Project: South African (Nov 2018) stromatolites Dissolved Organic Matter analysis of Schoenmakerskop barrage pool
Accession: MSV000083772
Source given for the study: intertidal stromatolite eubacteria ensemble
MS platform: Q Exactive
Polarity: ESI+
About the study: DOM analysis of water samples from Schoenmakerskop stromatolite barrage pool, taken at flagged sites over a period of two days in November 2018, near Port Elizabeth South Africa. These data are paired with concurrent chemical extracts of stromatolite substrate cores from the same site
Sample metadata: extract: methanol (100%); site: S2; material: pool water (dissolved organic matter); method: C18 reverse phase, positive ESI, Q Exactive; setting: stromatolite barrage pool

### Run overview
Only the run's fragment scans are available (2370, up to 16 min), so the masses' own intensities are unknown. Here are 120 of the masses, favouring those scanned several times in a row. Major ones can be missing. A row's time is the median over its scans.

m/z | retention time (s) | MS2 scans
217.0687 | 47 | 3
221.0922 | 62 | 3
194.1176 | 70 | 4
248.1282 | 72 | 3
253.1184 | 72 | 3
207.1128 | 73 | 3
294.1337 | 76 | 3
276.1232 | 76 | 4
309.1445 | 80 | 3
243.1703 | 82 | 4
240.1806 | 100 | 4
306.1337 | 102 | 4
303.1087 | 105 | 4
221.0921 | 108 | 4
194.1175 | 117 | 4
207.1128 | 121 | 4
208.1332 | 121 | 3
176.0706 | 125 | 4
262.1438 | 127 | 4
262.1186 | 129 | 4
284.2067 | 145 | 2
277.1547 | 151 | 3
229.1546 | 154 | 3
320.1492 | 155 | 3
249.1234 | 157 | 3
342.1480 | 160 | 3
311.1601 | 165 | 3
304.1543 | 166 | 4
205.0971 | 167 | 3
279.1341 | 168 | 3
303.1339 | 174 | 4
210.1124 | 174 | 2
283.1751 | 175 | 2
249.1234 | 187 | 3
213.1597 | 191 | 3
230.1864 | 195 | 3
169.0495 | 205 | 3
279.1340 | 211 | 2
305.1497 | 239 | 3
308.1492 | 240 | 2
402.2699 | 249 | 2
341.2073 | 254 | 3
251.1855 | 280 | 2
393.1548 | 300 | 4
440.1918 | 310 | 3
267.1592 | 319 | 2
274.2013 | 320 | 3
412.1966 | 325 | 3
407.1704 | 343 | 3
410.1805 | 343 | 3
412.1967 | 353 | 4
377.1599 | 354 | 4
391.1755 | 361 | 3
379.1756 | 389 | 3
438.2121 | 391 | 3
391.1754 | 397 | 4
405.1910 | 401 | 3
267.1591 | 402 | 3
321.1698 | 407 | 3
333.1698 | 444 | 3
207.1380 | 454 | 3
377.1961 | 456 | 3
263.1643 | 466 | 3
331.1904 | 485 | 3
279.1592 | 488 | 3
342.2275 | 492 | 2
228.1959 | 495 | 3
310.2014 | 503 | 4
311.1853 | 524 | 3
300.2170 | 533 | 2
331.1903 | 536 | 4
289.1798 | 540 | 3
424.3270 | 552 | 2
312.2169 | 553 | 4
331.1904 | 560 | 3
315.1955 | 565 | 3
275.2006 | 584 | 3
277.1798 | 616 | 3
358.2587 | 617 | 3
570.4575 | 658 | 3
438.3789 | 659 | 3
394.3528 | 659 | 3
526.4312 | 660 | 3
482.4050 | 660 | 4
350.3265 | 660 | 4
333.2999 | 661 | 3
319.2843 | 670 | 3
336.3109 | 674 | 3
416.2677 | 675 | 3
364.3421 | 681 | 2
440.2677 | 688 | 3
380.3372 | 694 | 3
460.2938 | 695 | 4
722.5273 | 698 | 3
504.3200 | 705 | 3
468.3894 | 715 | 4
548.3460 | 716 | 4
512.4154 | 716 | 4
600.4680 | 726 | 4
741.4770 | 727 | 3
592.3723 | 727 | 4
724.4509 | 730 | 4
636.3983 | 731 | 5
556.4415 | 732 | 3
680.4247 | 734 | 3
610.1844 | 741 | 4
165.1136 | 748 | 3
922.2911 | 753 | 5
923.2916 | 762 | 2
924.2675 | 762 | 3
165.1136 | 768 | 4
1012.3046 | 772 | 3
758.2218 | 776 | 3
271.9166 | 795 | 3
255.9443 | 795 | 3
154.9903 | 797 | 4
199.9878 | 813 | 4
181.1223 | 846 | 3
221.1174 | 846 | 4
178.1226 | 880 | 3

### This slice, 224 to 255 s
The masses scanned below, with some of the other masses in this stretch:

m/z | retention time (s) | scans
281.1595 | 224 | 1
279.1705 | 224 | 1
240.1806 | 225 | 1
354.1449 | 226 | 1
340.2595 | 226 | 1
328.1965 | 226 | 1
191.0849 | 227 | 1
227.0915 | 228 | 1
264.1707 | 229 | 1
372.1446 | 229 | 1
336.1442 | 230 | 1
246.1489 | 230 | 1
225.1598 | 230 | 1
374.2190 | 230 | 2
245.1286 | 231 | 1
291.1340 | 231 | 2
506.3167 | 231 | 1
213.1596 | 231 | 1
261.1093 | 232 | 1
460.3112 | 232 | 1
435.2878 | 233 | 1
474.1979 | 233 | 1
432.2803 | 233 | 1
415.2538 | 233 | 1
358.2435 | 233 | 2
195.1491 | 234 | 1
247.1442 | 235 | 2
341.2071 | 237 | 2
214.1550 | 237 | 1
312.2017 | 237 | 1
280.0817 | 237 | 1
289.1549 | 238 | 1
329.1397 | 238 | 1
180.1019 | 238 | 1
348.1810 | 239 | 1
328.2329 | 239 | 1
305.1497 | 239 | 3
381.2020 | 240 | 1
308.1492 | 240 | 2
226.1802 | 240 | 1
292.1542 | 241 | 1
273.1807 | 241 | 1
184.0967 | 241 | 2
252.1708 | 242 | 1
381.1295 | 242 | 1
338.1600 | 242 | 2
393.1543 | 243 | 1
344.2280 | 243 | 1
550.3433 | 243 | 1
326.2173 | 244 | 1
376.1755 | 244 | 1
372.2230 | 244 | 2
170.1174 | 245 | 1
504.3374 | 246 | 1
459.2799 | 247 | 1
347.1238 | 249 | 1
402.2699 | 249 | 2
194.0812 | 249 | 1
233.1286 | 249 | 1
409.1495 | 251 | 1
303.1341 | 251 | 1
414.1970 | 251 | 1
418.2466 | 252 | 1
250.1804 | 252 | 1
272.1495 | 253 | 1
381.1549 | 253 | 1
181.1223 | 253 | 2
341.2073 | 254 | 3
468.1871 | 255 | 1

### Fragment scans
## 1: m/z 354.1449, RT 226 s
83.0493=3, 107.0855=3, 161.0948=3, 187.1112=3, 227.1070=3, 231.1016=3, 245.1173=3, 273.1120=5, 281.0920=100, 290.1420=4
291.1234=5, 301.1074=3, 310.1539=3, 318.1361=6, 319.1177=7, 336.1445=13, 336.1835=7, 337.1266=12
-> Formula candidates: C19H20N3O4+ 0.60. If right, neutral C19H19N3O4, [M+H]+. Under C19H20N3O4+: fragment formulas: 281.0920 C16H13N2O3+, 273.1120 C16H17O4+.

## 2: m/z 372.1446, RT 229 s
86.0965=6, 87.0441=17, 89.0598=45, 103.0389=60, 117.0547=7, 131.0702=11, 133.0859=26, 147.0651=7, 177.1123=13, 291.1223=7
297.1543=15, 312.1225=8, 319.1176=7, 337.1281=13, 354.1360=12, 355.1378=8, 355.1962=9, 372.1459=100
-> Best ion formula, uncertain: C20H22NO6+. (p = 0.65).
Peaks: 86.0965 C5H12N+; 87.0441 C4H7O2+; 89.0598 C4H9O2+; 103.0389 C4H7O3+; 117.0547 C5H9O3+; 131.0702 C6H11O3+; 133.0859 C6H13O3+; 147.0651 C6H11O4+; 291.1223 C16H19O5+; 312.1225 C18H18NO4+; 319.1176 C17H19O6+; 372.1459 C20H22NO6+ precursor

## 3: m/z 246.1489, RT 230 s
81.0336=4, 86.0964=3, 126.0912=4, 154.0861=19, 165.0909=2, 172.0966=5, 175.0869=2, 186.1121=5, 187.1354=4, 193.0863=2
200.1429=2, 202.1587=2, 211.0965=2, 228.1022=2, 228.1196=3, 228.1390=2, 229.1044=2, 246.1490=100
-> Composition C15H20NO2+; not identified further. (p = 0.91).
Peaks: 81.0336 C5H5O+; 86.0964 C5H12N+; 126.0912 C7H12NO+; 154.0861 C8H12NO2+; 165.0909 C10H13O2+; 187.1354 C13H17N+•; 200.1429 C14H18N+; 202.1587 C14H20N+; 228.1390 C15H18NO+; 246.1490 C15H20NO2+ precursor

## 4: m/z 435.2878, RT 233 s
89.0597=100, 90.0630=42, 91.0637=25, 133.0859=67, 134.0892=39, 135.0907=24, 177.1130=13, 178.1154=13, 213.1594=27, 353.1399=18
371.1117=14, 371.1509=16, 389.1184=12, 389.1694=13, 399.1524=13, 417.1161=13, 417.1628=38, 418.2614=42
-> Mass differences fit NH3 to 418.2614. By mass alone: 133.0859 C6H13O3+, 89.0597 C4H9O2+. Commonly read as 133.0859 (polyethylene glycol unit), 89.0597 (polyethylene glycol unit), though other structures fit.

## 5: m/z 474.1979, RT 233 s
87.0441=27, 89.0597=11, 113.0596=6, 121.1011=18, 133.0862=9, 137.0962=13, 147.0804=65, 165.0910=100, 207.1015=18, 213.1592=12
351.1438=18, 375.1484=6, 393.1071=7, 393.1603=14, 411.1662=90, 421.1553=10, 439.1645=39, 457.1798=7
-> Best ion formula, uncertain: C21H32NO11+. (p = 0.79).
Peaks: 87.0441 C4H7O2+; 89.0597 C4H9O2+; 113.0596 C6H9O2+; 133.0862 C6H13O3+; 137.0962 C9H13O+; 147.0804 C10H11O+; 165.0910 C10H13O2+; 207.1015 C12H15O3+; 351.1438 C18H23O7+

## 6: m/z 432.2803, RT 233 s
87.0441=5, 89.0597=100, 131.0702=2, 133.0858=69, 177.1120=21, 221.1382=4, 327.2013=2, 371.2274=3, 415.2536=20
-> [M+NH4]+ of C18H38O10, probably Nonaethylene glycol, OCCOCCOCCOCCOCCOCCOCCOCCOCCO. (p = 0.88). Class: Organooxygen compounds.
Peaks: 87.0441 C4H7O2+; 89.0597 C4H9O2+; 133.0858 C6H13O3+; 177.1120 C8H17O4+; 415.2536 C18H39O10+
Possible structures for C18H38O10 [M+NH4]+ (probability): 0.88 Nonaethylene glycol, OCCOCCOCCOCCOCCOCCOCCOCCOCCO; 0.12 something else

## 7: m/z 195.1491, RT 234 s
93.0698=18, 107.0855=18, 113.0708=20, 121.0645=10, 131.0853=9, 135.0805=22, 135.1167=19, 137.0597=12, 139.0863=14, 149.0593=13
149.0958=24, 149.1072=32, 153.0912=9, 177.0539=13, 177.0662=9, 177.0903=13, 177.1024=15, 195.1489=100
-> Best ion formula, uncertain: C11H19N2O+. (p = 0.65).
Peaks: 93.0698 C7H9+; 107.0855 C8H11+; 113.0708 C5H9N2O+; 121.0645 C8H9O+; 131.0853 C10H11+; 135.0805 C9H11O+; 135.1167 C10H15+; 139.0863 C7H11N2O+; 149.0958 C10H13O+; 149.1072 C9H13N2+; 195.1489 C11H19N2O+ precursor

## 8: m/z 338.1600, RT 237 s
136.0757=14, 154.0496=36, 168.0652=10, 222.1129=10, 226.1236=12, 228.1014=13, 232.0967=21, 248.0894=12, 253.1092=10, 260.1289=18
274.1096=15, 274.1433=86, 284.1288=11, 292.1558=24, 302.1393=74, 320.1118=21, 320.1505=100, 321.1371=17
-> Mass differences fit 2 H2O to 302.1393, 3 H2O to 284.1288, CH2O2 + H2O to 274.1433. By mass alone: 168.0652 C8H10NO3+, 154.0496 C7H8NO3+, 136.0757 C8H10NO+.

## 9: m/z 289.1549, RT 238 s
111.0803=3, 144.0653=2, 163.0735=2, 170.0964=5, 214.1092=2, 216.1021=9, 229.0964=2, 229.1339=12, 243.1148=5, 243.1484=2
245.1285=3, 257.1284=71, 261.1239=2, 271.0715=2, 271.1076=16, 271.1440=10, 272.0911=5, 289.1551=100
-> Tentatively COC(=O)c1ccc(C)cc1C1=NC(C)(C(C)C)C(=O)N1 (C16H20N2O3, [M+H]+). (p = 0.58).
Peaks: 111.0803 C7H11O+; 170.0964 C12H12N+; 216.1021 C13H14NO2+; 229.1339 C14H17N2O+; 257.1284 C15H17N2O2+; 271.1440 C16H19N2O2+; 289.1551 C16H21N2O3+ precursor
Possible structures for C16H20N2O3 [M+H]+ (probability): 0.58 COC(=O)c1ccc(C)cc1C1=NC(C)(C(C)C)C(=O)N1; 0.16 Imazamethabenz methyl (meta), COC(=O)c1cc(C)ccc1C1=NC(C)(C(C)C)C(=O)N1; 0.06 Rollipyrrole, C=CC1=C(C)C(=O)NC1(C=C1NC(=O)C(CC)=C1C)OC; 0.04 CCC1=C(C)C(=O)NC1=Cc1[nH]c(C)c(C(=O)OC)c1C; 0.16 something else

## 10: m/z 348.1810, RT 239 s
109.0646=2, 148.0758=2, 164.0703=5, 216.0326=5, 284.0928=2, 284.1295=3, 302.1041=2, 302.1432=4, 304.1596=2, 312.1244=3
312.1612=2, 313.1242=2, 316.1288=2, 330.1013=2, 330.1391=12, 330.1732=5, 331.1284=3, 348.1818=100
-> By mass alone: 109.0646 C7H9O+.

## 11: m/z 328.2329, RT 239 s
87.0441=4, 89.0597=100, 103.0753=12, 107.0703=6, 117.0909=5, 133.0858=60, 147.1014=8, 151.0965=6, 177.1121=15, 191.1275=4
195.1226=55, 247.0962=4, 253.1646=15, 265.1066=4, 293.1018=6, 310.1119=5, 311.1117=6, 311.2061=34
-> Likely formula C14H30O7 ([M+NH4]+, ion C14H34NO7+). (p = 0.98). Class: Organooxygen compounds.
Peaks: 89.0597 C4H9O2+; 103.0753 C5H11O2+; 107.0703 C4H11O3+; 117.0909 C6H13O2+; 133.0858 C6H13O3+; 147.1014 C7H15O3+; 151.0965 C6H15O4+; 177.1121 C8H17O4+; 195.1226 C8H19O5+; 253.1646 C11H25O6+; 311.2061 C14H31O7+
Possible structures for C14H30O7 [M+NH4]+ (probability): 0.10 OCCCOCCOCCOCCOCCOCCCO; 0.05 OCCCOCCCOCCOCCOCCOCCO (in silico); 0.04 CC(O)COC(C)COCCOCCOCCOCCO (in silico); 0.81 something else

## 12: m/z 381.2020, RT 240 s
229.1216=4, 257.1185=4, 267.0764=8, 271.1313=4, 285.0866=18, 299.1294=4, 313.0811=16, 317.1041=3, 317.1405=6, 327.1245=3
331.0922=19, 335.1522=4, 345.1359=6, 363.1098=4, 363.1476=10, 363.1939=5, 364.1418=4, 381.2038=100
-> Unassigned.

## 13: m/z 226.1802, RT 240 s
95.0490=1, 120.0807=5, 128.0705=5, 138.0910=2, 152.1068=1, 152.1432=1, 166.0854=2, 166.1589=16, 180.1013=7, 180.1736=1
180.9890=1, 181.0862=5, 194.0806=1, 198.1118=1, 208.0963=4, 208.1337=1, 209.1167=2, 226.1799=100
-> Best ion formula, uncertain: C13H24NO2+. (p = 0.85).
Peaks: 95.0490 C6H7O+; 120.0807 C8H10N+; 128.0705 C6H10NO2+; 138.0910 C8H12NO+; 152.1068 C9H14NO+; 152.1432 C10H18N+; 166.1589 C11H20N+; 226.1799 C13H24NO2+ precursor

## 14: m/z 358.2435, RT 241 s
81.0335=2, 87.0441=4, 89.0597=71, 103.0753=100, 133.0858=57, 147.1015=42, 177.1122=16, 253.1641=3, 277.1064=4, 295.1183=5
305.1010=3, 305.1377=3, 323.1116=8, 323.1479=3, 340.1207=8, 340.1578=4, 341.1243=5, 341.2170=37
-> [M+NH4]+ of C15H32O8, probably COCCOCCOCCOCCOCCOCCOCCO. (p = 0.74). Class: Organooxygen compounds.
Peaks: 89.0597 C4H9O2+; 103.0753 C5H11O2+; 133.0858 C6H13O3+; 147.1015 C7H15O3+; 177.1122 C8H17O4+; 341.2170 C15H33O8+
Possible structures for C15H32O8 [M+NH4]+ (probability): 0.74 COCCOCCOCCOCCOCCOCCOCCO; 0.26 something else

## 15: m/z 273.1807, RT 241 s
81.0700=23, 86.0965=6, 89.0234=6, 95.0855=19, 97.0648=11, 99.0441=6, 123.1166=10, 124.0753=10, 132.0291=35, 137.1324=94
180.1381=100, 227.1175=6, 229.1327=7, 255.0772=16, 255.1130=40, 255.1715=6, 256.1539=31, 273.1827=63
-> Likely formula C13H21NO4 ([M+NH4]+, ion C13H25N2O4+). (p = 0.72).
Peaks: 81.0700 C6H9+; 86.0965 C5H12N+; 89.0234 C3H5O3+; 95.0855 C7H11+; 97.0648 C6H9O+; 99.0441 C5H7O2+; 123.1166 C9H15+; 124.0753 C7H10NO+; 132.0291 C4H6NO4+; 137.1324 C10H17+; 180.1381 C11H18NO+; 256.1539 C13H22NO4+; 273.1827 C13H25N2O4+ precursor

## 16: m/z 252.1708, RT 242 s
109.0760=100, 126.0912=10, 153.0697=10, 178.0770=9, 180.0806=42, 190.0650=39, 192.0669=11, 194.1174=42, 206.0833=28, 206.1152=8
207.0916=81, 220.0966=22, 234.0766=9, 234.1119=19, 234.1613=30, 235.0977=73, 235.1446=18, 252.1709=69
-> Best ion formula, uncertain: C13H22N3O2+. This ion alone may not settle the call. Some main peaks are unassigned, so the spectrum may be mixed.

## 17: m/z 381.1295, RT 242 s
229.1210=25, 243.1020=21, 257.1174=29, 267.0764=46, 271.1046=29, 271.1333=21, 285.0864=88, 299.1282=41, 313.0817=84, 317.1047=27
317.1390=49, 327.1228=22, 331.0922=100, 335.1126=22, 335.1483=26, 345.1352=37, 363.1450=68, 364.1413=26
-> Likely formula C17H20N2O8 ([M+H]+, ion C17H21N2O8+). This scan alone may not settle the call. (p = 0.82).
Peaks: 243.1020 C15H15O3+; 257.1174 C16H17O3+; 267.0764 C15H11N2O3+; 271.1046 C12H17NO6+•; 285.0864 C15H13N2O4+; 313.0817 C16H13N2O5+; 331.0922 C16H15N2O6+

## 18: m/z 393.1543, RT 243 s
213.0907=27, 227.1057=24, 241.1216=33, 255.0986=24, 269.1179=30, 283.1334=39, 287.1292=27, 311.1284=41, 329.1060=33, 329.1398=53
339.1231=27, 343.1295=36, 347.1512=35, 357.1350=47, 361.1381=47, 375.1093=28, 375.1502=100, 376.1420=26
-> Mass differences fit 3 H2O to 339.1231, C6H12O6 to 213.0907.

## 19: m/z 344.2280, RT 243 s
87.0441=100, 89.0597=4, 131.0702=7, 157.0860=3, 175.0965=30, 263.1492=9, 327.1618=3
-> Tentatively heptaethylene glycol, OCCOCCOCCOCCOCCOCCOCCO (C14H30O8, [M+NH4]+). (p = 0.68).
Peaks: 87.0441 C4H7O2+; 131.0702 C6H11O3+; 175.0965 C8H15O4+; 263.1492 C12H23O6+
Possible structures for C14H30O8 [M+NH4]+ (probability): 0.68 heptaethylene glycol, OCCOCCOCCOCCOCCOCCOCCO; 0.32 something else

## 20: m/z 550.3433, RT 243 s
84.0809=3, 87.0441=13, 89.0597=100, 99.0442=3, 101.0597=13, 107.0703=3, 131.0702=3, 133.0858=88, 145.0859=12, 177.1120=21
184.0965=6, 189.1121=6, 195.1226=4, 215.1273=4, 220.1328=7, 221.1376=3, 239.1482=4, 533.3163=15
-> [M+NH4]+ of C23H48O13; a weak lead is OCCOCCOCCOCC(COCCOCCO)(COCCOCCO)COCCOCCO or something close to it. (p = 0.51).
Peaks: 87.0441 C4H7O2+; 89.0597 C4H9O2+; 101.0597 C5H9O2+; 133.0858 C6H13O3+; 145.0859 C7H13O3+; 177.1120 C8H17O4+; 184.0965 C9H14NO3+; 189.1121 C9H17O4+; 195.1226 C8H19O5+; 215.1273 C11H19O4+; 220.1328 C13H18NO2+; 239.1482 C10H23O6+; 533.3163 C23H49O13+

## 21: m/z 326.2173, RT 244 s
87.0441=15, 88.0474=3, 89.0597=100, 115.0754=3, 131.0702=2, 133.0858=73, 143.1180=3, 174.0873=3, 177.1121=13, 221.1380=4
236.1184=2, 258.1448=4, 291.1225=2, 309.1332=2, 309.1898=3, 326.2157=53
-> Likely formula C14H28O7 ([M+NH4]+, ion C14H32NO7+). (p = 0.92).
Peaks: 87.0441 C4H7O2+; 89.0597 C4H9O2+; 133.0858 C6H13O3+; 177.1121 C8H17O4+; 221.1380 C10H21O5+; 326.2157 C14H32NO7+ precursor
Possible structures (probability): 0.45 21-Crown-7, C1COCCOCCOCCOCCOCCOCCO1 as [M+NH4]+; 0.12 C=COCCOCCOCCOCCOCCOCCO as [M+NH4]+; 0.07 2-methyl-1,3,6,9,12,15,18-heptaoxacycloicosane, CC1OCCOCCOCCOCCOCCOCCO1 as [M+NH4]+; 0.03 NCCOCCOCCOCCOCCOCCOCCO as [M+H]+; 0.33 something else

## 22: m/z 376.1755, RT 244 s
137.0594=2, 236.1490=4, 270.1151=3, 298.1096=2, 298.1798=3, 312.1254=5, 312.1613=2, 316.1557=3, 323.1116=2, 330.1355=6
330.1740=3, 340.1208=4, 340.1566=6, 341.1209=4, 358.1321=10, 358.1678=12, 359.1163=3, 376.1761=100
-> Best ion formula, uncertain: C20H26NO6+. This ion alone may not settle the call.

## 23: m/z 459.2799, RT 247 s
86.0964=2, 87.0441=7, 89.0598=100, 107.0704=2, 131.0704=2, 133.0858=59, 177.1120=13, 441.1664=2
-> [M+H]+ of C20H42O11, probably decaethylene glycol, OCCOCCOCCOCCOCCOCCOCCOCCOCCOCCO. (p = 0.89). Class: Organooxygen compounds.
Peaks: 87.0441 C4H7O2+; 89.0598 C4H9O2+; 133.0858 C6H13O3+; 177.1120 C8H17O4+
Possible structures for C20H42O11 [M+H]+ (probability): 0.89 decaethylene glycol, OCCOCCOCCOCCOCCOCCOCCOCCOCCOCCO; 0.11 something else

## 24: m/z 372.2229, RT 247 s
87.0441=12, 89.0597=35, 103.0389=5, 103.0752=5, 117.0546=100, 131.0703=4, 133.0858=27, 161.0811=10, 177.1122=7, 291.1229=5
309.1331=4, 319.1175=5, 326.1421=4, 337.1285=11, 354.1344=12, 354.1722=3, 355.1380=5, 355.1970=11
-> [M+NH4]+ of C15H30O9, probably COC(=O)COCCOCCOCCOCCOCCOCCO. (p = 0.71). Class: Carboxylic acids and derivatives.
Peaks: 87.0441 C4H7O2+; 89.0597 C4H9O2+; 103.0389 C4H7O3+; 103.0752 C5H11O2+; 117.0546 C5H9O3+; 131.0703 C6H11O3+; 133.0858 C6H13O3+; 161.0811 C7H13O4+; 177.1122 C8H17O4+; 355.1970 C15H31O9+
Possible structures for C15H30O9 [M+NH4]+ (probability): 0.71 COC(=O)COCCOCCOCCOCCOCCOCCO; 0.05 O=C(O)CCOCCOCCOCCOCCOCCOCCO; 0.24 something else

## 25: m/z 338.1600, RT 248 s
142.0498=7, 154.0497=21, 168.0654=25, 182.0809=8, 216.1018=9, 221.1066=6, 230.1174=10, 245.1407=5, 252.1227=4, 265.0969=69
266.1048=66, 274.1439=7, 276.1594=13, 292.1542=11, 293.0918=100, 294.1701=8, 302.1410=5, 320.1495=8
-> Mass differences fit CH2O2 to 292.1542. By mass alone: 168.0654 C8H10NO3+, 154.0497 C7H8NO3+, 142.0498 C6H8NO3+.

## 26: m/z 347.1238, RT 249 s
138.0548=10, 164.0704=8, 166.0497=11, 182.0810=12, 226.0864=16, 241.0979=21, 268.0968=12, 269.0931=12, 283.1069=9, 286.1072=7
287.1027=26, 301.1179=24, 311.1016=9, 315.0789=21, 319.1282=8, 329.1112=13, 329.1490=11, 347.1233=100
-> Likely formula C17H18N2O6 ([M+H]+, ion C17H19N2O6+). (p = 0.84).
Peaks: 138.0548 C7H8NO2+; 164.0704 C9H10NO2+; 166.0497 C8H8NO3+; 182.0810 C9H12NO3+; 226.0864 C14H12NO2+; 241.0979 C14H13N2O2+; 268.0968 C16H14NO3+; 283.1069 C16H15N2O3+; 286.1072 C16H16NO4+; 287.1027 C15H15N2O4+; 301.1179 C16H17N2O4+; 311.1016 C17H15N2O4+; 319.1282 C16H19N2O5+; 347.1233 C17H19N2O6+ precursor
Possible structures for C17H18N2O6 [M+H]+ (probability): 0.19 Miraxanthin V, O=C(O)C1=CC(=CC=NCCc2ccc(O)c(O)c2)CC(C(=O)O)N1; 0.10 O=Cc1cc(CCC(=O)O)c(Cc2[nH]c(C=O)cc2CCC(=O)O)[nH]1; 0.03 O=C(O)C1CC(C=CNC(Cc2ccc(O)c(O)c2)C(=O)O)=CC=N1 (in silico); 0.68 something else

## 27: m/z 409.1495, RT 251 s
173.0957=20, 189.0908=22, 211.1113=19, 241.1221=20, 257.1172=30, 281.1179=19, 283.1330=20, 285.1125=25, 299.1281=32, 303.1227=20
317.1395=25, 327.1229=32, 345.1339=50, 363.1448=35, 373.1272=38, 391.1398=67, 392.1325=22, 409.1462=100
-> Mass differences fit H2O to 391.1398, 2 H2O to 373.1272, CH2O2 to 363.1448, CH2O2 + H2O to 345.1339. By mass alone: 173.0957 C12H13O+.

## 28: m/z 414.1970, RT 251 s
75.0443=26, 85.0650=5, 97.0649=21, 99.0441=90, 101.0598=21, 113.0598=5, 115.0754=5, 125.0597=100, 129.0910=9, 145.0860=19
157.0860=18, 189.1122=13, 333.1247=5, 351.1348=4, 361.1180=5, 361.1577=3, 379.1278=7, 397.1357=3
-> Likely formula C16H28O11 ([M+NH4]+, ion C16H32NO11+). (p = 0.77).
Peaks: 75.0443 C3H7O2+; 85.0650 C5H9O+; 97.0649 C6H9O+; 99.0441 C5H7O2+; 101.0598 C5H9O2+; 113.0598 C6H9O2+; 115.0754 C6H11O2+; 125.0597 C7H9O2+; 129.0910 C7H13O2+; 145.0860 C7H13O3+; 157.0860 C8H13O3+; 189.1122 C9H17O4+

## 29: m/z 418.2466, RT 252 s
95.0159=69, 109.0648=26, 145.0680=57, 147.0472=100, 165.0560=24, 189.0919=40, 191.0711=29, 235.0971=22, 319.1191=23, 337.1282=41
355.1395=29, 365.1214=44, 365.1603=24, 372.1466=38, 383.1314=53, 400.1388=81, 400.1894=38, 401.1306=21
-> By mass alone: 109.0648 C7H9O+.

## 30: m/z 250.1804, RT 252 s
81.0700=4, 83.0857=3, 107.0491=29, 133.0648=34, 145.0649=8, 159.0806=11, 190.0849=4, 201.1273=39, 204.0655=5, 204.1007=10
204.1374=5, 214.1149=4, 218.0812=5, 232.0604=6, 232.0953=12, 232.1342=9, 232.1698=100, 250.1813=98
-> Tentatively N,O-Didesvenlafaxine, CNCC(c1ccc(O)cc1)C1(O)CCCCC1 (C15H23NO2, [M+H]+). (p = 0.57).
Peaks: 107.0491 C7H7O+; 133.0648 C9H9O+; 201.1273 C14H17O+; 204.1374 C13H18NO+; 232.1698 C15H22NO+; 250.1813 C15H24NO2+ precursor
Possible structures for C15H23NO2 [M+H]+ (probability): 0.57 N,O-Didesvenlafaxine, CNCC(c1ccc(O)cc1)C1(O)CCCCC1; 0.43 something else

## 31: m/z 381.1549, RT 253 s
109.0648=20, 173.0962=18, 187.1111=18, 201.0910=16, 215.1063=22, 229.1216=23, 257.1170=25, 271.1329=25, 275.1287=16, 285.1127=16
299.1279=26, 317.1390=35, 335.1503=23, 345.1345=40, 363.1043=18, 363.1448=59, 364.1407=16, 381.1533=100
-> Best ion formula, uncertain: C19H25O8+. (p = 0.84).
Peaks: 109.0648 C7H9O+; 173.0962 C12H13O+; 187.1111 C13H15O+; 201.0910 C13H13O2+; 215.1063 C14H15O2+; 229.1216 C15H17O2+; 257.1170 C16H17O3+; 271.1329 C17H19O3+; 285.1127 C17H17O4+; 299.1279 C18H19O4+; 317.1390 C18H21O5+; 381.1533 C19H25O8+ precursor

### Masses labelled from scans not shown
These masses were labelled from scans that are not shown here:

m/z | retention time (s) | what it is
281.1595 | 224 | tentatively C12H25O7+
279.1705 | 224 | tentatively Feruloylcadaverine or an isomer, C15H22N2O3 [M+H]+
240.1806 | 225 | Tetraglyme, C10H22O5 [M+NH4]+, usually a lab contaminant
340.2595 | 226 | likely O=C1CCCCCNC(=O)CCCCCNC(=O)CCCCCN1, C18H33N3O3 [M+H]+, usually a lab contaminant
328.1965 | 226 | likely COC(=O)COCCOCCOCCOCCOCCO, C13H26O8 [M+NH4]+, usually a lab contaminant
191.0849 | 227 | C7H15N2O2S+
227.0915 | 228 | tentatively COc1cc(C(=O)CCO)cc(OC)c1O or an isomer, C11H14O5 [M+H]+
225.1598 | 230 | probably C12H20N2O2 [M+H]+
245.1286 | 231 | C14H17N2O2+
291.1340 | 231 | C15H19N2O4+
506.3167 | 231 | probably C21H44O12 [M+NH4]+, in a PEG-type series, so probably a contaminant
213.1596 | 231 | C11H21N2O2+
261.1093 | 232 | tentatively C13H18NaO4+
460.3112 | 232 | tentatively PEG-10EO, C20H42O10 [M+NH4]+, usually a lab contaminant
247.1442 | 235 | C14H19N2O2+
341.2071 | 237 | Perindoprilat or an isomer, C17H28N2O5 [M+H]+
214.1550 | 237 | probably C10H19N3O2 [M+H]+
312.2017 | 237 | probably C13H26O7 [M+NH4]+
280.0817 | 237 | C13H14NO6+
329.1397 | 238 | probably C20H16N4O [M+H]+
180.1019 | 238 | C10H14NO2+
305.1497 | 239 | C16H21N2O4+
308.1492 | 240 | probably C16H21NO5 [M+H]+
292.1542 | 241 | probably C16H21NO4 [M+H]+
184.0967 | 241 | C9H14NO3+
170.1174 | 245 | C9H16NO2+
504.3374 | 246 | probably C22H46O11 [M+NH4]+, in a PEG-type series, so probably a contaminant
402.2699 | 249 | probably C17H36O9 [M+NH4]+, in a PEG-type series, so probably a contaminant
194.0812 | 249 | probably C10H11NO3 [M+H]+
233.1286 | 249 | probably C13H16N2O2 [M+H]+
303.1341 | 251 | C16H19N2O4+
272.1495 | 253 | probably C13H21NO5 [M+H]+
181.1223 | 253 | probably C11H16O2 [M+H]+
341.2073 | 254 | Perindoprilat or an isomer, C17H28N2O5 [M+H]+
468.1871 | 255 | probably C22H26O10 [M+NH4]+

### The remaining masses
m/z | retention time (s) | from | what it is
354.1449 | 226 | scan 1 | no label
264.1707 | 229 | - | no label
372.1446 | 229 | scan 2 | tentatively C20H22NO6+
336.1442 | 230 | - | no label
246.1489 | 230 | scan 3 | C15H20NO2+
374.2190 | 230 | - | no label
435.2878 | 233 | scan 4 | no label
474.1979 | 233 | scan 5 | tentatively C21H32NO11+
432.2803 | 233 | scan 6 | likely Nonaethylene glycol, C18H38O10 [M+NH4]+, usually a lab contaminant
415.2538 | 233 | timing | probably [M+H]+ of the molecule that gives 432.2803 (likely Nonaethylene glycol), usually a lab contaminant
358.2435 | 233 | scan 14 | likely COCCOCCOCCOCCOCCOCCOCCO, C15H32O8 [M+NH4]+, usually a lab contaminant
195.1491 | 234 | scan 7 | tentatively C11H19N2O+
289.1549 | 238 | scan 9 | tentatively COC(=O)c1ccc(C)cc1C1=NC(C)(C(C)C)C(=O)N1, C16H20N2O3 [M+H]+
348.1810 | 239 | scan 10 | no label
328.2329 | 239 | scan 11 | probably C14H30O7 [M+NH4]+, in a PEG-type series, so probably a contaminant
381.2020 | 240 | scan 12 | no label
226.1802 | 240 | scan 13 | tentatively C13H24NO2+
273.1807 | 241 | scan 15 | probably C13H21NO4 [M+NH4]+
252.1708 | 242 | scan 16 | tentatively C13H22N3O2+ (the spectrum may be mixed)
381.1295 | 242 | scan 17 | probably C17H20N2O8 [M+H]+
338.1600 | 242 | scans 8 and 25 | no label
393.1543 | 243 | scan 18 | no label
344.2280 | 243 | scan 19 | tentatively heptaethylene glycol, C14H30O8 [M+NH4]+, usually a lab contaminant
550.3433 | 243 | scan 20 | tentatively OCCOCCOCCOCC(COCCOCCO)(COCCOCCO)COCCOCCO or an isomer, C23H48O13 [M+NH4]+, usually a lab contaminant
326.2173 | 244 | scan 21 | probably C14H28O7 [M+NH4]+
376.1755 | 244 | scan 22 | tentatively C20H26NO6+
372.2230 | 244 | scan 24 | likely COC(=O)COCCOCCOCCOCCOCCOCCO, C15H30O9 [M+NH4]+, usually a lab contaminant
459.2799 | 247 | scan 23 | likely decaethylene glycol, C20H42O11 [M+H]+, usually a lab contaminant
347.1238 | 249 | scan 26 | probably C17H18N2O6 [M+H]+
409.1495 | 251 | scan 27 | no label
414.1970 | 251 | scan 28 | probably C16H28O11 [M+NH4]+
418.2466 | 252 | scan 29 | no label
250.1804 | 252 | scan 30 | tentatively N,O-Didesvenlafaxine, C15H23NO2 [M+H]+
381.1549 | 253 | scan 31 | tentatively C19H25O8+

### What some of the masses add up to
- At 233 s, 2 masses probably come from one molecule, likely Nonaethylene glycol (C18H38O10), usually a lab contaminant: 432.2803 [M+NH4]+ and 415.2538 [M+H]+.